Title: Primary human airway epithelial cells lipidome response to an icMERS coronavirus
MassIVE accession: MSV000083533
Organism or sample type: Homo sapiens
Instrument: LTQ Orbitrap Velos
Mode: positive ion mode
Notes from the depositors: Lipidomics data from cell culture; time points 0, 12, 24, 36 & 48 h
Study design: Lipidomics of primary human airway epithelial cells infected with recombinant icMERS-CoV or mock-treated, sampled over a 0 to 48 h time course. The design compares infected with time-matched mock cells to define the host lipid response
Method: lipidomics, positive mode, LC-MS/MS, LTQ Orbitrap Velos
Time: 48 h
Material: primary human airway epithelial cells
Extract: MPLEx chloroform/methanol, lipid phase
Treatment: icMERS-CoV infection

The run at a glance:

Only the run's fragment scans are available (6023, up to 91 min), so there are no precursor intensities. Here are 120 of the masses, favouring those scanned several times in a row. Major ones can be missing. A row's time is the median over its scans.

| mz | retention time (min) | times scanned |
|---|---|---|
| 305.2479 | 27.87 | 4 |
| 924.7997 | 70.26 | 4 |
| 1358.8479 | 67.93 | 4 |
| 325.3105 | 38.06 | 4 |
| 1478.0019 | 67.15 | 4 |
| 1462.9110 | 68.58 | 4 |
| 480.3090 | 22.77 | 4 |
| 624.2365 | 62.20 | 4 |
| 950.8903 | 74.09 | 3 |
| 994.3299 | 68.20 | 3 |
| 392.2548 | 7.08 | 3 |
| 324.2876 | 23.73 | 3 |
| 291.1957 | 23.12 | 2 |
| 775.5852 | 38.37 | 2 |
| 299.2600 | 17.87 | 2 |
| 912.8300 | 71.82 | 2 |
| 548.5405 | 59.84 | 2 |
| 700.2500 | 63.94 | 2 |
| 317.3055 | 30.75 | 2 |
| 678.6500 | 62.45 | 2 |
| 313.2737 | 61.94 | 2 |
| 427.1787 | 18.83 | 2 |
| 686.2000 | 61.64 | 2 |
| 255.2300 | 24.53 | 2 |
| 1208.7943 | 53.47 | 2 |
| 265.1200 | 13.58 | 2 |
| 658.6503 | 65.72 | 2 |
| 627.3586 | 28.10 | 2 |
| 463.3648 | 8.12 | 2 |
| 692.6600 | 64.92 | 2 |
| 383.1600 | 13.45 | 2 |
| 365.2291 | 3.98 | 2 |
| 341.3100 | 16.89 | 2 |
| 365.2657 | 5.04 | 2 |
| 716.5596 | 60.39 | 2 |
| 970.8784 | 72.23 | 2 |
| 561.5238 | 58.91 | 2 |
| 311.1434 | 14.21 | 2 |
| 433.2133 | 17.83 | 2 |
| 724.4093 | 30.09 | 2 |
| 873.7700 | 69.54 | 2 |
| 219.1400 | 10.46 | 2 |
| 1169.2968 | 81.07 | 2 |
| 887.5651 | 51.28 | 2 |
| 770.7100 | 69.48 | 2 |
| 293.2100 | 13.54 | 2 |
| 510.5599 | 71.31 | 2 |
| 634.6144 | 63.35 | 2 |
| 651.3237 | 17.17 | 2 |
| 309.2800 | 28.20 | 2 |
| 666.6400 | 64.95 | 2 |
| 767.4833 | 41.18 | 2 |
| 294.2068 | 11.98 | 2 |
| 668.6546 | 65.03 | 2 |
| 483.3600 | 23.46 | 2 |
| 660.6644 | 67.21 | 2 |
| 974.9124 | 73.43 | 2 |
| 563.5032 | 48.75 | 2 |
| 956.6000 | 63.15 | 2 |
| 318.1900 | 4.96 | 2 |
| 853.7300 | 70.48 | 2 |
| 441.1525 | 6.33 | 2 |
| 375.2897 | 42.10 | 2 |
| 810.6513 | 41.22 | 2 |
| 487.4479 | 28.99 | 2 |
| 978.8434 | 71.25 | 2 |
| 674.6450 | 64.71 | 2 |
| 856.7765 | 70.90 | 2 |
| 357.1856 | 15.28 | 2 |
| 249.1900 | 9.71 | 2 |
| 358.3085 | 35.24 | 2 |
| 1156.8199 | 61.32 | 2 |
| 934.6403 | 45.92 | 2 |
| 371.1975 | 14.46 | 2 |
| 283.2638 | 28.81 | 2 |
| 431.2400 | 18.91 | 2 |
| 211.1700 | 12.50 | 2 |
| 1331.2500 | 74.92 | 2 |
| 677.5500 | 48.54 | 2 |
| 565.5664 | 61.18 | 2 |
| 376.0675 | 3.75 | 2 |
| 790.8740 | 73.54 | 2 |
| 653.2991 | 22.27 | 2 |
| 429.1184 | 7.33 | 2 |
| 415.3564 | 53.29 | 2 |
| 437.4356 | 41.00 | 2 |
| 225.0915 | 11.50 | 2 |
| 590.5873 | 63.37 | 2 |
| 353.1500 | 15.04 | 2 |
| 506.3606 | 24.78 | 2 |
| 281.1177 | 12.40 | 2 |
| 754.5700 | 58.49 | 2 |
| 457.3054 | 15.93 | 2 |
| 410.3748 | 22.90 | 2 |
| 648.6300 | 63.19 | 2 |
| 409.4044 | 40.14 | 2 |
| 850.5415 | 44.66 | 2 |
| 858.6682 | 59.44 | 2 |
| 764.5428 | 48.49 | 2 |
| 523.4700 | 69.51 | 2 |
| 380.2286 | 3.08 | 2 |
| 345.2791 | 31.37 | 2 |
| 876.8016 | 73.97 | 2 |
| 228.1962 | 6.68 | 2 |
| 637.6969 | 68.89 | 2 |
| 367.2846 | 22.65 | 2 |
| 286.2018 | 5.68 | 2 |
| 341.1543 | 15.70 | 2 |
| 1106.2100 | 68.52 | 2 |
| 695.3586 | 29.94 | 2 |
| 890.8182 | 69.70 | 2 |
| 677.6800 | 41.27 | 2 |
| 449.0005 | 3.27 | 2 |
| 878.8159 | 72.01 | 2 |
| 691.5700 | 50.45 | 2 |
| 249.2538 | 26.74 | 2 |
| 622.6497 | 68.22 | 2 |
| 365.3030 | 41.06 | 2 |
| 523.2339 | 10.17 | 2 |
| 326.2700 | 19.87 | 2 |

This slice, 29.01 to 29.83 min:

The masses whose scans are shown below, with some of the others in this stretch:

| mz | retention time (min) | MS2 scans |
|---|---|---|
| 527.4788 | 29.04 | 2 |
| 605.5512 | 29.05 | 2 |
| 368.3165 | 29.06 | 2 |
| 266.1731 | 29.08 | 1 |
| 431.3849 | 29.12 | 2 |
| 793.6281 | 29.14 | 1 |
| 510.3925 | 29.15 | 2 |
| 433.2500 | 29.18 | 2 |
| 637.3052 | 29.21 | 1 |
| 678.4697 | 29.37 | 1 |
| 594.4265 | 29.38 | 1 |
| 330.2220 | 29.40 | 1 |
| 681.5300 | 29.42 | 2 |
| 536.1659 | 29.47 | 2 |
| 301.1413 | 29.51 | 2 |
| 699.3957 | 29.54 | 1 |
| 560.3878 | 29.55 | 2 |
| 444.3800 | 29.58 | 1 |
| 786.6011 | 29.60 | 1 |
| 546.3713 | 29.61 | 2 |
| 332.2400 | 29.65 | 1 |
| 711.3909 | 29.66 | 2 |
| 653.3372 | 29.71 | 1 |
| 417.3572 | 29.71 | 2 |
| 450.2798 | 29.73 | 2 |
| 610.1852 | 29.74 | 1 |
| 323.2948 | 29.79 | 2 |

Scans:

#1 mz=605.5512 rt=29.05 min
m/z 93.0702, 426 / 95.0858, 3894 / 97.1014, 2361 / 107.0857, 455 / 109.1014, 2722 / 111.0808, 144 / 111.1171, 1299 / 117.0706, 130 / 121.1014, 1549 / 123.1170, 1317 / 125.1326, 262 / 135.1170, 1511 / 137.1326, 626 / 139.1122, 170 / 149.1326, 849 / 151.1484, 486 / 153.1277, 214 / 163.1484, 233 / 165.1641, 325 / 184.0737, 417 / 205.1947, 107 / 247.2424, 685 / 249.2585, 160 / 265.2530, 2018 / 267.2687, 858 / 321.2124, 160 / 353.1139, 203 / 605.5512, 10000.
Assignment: Likely formula C39H74O5 ([M+H-H2O]+, ion C39H73O4+). Class: Glycerolipids.
Peak formulas, by exact mass:
605.5512 = C39H73O4+ precursor
267.2687 = C18H35O+
265.2530 = C18H33O+
249.2585 = C18H33+
247.2424 = C18H31+
165.1641 = C12H21+
163.1484 = C12H19+
153.1277 = C10H17O+
151.1484 = C11H19+
149.1326 = C11H17+
139.1122 = C9H15O+
137.1326 = C10H17+
135.1170 = C10H15+
125.1326 = C9H17+
123.1170 = C9H15+
121.1014 = C9H13+
111.1171 = C8H15+
109.1014 = C8H13+
107.0857 = C8H11+
97.1014 = C7H13+
95.0858 = C7H11+
93.0702 = C7H9+

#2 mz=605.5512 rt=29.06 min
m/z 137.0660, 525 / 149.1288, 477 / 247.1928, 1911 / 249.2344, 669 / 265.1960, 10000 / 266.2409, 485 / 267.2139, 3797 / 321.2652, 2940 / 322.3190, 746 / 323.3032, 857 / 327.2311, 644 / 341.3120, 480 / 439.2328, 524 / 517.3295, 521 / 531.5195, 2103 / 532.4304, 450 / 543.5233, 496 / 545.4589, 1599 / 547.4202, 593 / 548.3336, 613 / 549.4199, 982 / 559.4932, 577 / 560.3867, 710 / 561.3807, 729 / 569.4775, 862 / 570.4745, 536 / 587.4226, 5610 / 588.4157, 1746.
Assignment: Tentative composition C39H73O4+.

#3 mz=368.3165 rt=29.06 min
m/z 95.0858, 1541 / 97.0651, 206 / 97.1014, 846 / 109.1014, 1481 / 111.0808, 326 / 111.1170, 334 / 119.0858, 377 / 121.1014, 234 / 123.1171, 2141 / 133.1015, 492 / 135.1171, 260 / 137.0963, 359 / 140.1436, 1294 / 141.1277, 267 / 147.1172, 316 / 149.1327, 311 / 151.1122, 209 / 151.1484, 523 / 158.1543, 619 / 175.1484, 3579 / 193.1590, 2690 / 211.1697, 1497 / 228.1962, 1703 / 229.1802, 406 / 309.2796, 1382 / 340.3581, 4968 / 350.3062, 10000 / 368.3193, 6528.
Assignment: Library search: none. No confident formula. Losses from the precursor: H2O to 350.3062. Fragments with one fitting formula: 151.1484 C11H19+, 140.1436 C9H18N+, 123.1171 C9H15+, 109.1014 C8H13+, 97.1014 C7H13+, 95.0858 C7H11+.

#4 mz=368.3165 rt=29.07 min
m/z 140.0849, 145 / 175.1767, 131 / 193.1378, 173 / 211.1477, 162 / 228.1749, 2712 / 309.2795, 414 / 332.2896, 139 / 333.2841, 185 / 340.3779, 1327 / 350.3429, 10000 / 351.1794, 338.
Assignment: The ion is C22H42NO3+. This scan alone may not settle the call. Some main peaks are unassigned, so the spectrum may be mixed.

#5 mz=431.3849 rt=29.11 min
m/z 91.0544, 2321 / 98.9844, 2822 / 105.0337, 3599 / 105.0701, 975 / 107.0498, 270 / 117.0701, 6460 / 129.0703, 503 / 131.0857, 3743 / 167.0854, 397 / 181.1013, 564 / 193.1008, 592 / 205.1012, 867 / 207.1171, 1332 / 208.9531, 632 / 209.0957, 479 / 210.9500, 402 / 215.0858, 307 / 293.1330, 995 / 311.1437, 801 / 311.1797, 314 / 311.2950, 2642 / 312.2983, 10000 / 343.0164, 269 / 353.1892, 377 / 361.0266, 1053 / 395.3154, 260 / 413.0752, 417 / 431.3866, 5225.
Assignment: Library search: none. No confident formula. Fragments with one fitting formula: 131.0857 C10H11+, 129.0703 C10H9+, 117.0701 C9H9+, 105.0701 C8H9+, 91.0544 C7H7+. Often a marker: 91.0544 (benzyl or tropylium); isomers are possible.

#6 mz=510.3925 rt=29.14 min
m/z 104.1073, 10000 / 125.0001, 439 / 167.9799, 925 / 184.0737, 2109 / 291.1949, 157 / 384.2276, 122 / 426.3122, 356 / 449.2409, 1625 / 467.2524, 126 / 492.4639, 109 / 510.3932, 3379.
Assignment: Tentatively the lipid LPC O-18:0 (C26H56NO6P, [M+H]+).
Peak formulas, by exact mass:
510.3932 = C26H57NO6P+ precursor
184.0737 = C5H15NO4P+
125.0001 = C2H6O4P+
104.1073 = C5H14NO+

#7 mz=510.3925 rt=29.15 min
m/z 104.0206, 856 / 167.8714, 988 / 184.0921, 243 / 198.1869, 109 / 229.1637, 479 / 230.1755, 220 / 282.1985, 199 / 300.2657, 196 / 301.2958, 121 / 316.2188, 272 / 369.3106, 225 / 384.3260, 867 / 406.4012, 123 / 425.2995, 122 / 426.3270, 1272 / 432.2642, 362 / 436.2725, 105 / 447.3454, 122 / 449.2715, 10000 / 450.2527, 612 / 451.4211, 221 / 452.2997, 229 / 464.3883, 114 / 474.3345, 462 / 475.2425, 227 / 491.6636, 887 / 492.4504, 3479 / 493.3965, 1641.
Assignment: The ion is C26H57NO6P+. This scan alone may not settle the call. Some main peaks are unassigned, so the spectrum may be mixed.

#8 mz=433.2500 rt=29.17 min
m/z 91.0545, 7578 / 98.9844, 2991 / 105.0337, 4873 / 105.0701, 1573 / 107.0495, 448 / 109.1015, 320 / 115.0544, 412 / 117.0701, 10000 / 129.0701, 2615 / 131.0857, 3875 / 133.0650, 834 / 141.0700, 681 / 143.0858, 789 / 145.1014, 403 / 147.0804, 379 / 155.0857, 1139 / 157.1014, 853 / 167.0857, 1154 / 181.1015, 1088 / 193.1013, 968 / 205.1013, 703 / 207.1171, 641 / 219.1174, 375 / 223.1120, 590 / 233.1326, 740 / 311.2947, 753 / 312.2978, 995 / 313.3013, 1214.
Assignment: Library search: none. Candidate ion formulas, none certain: C25H38O4P+ 0.15. Fragments with one fitting formula: 157.1014 C12H13+, 155.0857 C12H11+, 143.0858 C11H11+, 141.0700 C11H9+, 131.0857 C10H11+, 129.0701 C10H9+, 117.0701 C9H9+, 105.0701 C8H9+, 91.0545 C7H7+. Often a marker: 91.0545 (benzyl or tropylium); isomers are possible.

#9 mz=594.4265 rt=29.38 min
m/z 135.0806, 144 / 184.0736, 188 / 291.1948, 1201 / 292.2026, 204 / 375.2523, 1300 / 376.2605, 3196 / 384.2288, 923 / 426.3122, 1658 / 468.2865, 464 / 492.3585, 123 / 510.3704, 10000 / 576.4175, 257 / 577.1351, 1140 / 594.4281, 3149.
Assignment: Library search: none. Candidate ion formulas, none certain: C36H56N3O4+ 0.29.

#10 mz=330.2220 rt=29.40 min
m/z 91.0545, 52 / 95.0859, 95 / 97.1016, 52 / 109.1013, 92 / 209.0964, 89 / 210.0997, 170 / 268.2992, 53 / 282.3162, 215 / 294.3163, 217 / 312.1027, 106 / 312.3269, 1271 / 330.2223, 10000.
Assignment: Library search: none. No confident formula. Fragments with one fitting formula: 109.1013 C8H13+, 95.0859 C7H11+.

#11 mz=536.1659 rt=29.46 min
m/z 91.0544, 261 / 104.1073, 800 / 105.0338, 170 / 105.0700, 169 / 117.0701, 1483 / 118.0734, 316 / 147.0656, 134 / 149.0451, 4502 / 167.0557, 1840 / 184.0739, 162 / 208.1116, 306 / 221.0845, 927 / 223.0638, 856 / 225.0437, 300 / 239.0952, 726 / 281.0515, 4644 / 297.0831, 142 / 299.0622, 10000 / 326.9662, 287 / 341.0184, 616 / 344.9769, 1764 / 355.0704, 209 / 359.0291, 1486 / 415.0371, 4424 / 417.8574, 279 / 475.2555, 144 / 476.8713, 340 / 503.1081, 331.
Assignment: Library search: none. No confident formula. Fragments with one fitting formula: 117.0701 C9H9+, 104.1073 C5H14NO+.

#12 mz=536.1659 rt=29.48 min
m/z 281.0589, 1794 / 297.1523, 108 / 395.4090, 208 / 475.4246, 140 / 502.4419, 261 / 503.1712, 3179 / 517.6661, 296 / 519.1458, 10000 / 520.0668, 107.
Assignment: Reads as siloxane background ion. This scan alone may not settle the call.

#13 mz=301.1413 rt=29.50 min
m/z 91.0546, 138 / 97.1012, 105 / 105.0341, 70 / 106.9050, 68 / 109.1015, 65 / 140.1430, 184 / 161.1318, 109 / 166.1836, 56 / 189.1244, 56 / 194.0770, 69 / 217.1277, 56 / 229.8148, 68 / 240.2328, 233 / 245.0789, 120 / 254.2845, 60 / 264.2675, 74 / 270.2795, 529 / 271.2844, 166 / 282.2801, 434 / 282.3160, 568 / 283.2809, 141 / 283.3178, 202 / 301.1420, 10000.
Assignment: The ion is C16H22NaO4+. Another ion of the same compound would help confirm this.

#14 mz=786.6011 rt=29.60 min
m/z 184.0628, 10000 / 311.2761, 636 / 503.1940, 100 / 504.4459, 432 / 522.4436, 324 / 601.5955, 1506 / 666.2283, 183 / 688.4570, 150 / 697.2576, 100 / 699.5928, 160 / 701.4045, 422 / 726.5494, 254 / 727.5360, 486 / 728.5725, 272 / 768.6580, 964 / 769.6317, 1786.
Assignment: Tentative composition C44H85NO8P+. Some main peaks are unassigned, so the spectrum may be mixed.

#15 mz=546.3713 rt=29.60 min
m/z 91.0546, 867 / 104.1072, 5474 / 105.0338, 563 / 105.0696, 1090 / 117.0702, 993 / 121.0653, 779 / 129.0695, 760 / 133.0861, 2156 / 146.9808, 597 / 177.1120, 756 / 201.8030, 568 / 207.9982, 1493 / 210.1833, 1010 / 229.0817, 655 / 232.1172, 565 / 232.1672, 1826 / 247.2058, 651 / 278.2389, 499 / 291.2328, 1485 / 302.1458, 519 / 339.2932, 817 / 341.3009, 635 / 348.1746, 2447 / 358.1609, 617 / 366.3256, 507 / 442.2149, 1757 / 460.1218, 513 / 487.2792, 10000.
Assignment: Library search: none. No confident formula. Fragments with one fitting formula: 129.0695 C10H9+, 121.0653 C8H9O+, 117.0702 C9H9+, 105.0696 C8H9+, 104.1072 C5H14NO+, 91.0546 C7H7+. Often a marker: 104.1072 (choline); isomers are possible.

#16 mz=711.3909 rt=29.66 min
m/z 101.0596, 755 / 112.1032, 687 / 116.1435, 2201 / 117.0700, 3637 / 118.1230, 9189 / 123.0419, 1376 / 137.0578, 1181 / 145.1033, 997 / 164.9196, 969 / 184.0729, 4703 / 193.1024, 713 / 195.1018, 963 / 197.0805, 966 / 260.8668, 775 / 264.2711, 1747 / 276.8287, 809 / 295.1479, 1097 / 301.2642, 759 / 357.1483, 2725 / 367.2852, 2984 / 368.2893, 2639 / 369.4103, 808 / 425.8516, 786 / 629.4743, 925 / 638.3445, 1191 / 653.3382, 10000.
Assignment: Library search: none. No confident formula. Fragments with one fitting formula: 118.1230 C6H16NO+, 117.0700 C9H9+, 116.1435 C7H18N+.

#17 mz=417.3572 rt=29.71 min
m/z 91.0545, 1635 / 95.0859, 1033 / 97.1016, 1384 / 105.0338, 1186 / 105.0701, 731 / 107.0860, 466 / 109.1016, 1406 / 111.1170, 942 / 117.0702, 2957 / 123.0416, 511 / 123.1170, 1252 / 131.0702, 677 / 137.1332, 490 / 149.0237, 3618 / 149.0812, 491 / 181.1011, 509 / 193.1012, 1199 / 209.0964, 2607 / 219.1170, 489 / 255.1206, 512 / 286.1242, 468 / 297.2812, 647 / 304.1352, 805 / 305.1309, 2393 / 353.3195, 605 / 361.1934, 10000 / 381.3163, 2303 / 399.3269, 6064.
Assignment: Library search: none. No confident formula. Fragments with one fitting formula: 123.1170 C9H15+, 117.0702 C9H9+, 111.1170 C8H15+, 109.1016 C8H13+, 105.0701 C8H9+, 97.1016 C7H13+, 95.0859 C7H11+, 91.0545 C7H7+. Often a marker: 91.0545 (benzyl or tropylium); isomers are possible.

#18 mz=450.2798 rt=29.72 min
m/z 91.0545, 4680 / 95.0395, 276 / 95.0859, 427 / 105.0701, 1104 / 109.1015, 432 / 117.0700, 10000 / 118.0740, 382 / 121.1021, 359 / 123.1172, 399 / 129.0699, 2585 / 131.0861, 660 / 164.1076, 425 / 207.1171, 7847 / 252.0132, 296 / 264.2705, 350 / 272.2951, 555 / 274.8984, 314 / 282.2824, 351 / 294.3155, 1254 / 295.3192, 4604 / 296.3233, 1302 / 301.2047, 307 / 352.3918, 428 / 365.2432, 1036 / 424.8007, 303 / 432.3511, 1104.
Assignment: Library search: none. No confident formula. Fragments with one fitting formula: 131.0861 C10H11+, 129.0699 C10H9+, 117.0700 C9H9+, 105.0701 C8H9+, 91.0545 C7H7+. Often a marker: 91.0545 (benzyl or tropylium); isomers are possible.

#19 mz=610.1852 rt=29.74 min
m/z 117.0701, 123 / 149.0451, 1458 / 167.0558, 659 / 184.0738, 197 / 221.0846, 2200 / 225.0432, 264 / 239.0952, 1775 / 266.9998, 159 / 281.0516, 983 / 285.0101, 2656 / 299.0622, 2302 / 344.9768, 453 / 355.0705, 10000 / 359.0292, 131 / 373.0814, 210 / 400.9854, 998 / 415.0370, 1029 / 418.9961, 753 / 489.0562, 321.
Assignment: Reads as siloxane background ion.

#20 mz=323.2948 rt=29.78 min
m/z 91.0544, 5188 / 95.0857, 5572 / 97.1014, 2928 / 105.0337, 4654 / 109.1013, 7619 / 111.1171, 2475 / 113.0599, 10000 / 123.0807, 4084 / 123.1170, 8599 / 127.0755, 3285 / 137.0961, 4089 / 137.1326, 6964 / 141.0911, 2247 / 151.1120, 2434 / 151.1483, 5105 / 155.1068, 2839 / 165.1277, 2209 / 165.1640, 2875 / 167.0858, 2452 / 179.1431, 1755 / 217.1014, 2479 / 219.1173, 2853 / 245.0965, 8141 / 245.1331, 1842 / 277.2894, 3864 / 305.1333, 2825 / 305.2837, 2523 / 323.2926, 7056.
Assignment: Likely formula C21H38O2 ([M+H]+, ion C21H39O2+).
Peak formulas, by exact mass:
323.2926 = C21H39O2+ precursor
305.2837 = C21H37O+
277.2894 = C20H37+
179.1431 = C12H19O+
165.1640 = C12H21+
165.1277 = C11H17O+
155.1068 = C9H15O2+
151.1483 = C11H19+
151.1120 = C10H15O+
141.0911 = C8H13O2+
137.1326 = C10H17+
137.0961 = C9H13O+
127.0755 = C7H11O2+
123.1170 = C9H15+
123.0807 = C8H11O+
113.0599 = C6H9O2+
111.1171 = C8H15+
109.1013 = C8H13+
97.1014 = C7H13+
95.0857 = C7H11+
91.0544 = C7H7+

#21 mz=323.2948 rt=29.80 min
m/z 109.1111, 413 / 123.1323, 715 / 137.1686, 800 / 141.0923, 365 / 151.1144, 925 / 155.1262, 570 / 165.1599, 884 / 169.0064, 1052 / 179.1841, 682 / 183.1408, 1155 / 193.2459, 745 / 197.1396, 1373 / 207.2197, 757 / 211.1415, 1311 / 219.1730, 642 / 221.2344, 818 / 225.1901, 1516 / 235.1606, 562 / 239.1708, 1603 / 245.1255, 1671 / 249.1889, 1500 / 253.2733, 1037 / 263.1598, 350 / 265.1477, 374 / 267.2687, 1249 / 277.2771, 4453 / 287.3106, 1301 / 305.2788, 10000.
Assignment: The ion is C21H39O2+. This scan alone may not settle the call. Some main peaks are unassigned, so the spectrum may be mixed.

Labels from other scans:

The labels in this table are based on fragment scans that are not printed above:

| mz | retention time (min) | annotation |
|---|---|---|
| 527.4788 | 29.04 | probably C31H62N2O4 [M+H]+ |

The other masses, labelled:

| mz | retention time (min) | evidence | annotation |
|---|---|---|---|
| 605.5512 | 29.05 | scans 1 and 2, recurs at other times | probably C39H74O5 [M+H-H2O]+ (perhaps background, or a peak's tail) |
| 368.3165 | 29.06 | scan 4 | probably C22H42NO3+ (the spectrum may be mixed) |
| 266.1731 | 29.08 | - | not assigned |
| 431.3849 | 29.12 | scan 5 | not assigned |
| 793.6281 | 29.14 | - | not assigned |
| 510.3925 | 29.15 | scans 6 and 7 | tentatively LPC O-18:0, C26H56NO6P [M+H]+ |
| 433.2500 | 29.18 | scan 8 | not assigned |
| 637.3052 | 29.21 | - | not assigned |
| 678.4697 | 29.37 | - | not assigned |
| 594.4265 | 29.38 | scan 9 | not assigned |
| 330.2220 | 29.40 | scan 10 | not assigned |
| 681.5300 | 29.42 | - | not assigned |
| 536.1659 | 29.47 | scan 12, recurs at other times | probably a siloxane background ion (perhaps background, or a peak's tail) |
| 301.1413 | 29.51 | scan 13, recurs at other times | probably C16H22NaO4+ (perhaps background, or a peak's tail) |
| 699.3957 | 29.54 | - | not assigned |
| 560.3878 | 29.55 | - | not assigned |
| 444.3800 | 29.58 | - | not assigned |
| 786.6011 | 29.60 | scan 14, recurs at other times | tentatively C44H85NO8P+ (the spectrum may be mixed) (perhaps background, or a peak's tail) |
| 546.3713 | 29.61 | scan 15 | not assigned |
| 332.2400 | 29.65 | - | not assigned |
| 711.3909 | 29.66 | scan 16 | not assigned |
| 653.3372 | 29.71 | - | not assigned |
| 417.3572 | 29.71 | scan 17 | not assigned |
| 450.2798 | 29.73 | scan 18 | not assigned |
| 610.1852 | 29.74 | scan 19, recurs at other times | probably a siloxane background ion (perhaps background, or a peak's tail) |
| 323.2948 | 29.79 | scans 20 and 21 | probably C21H38O2 [M+H]+ |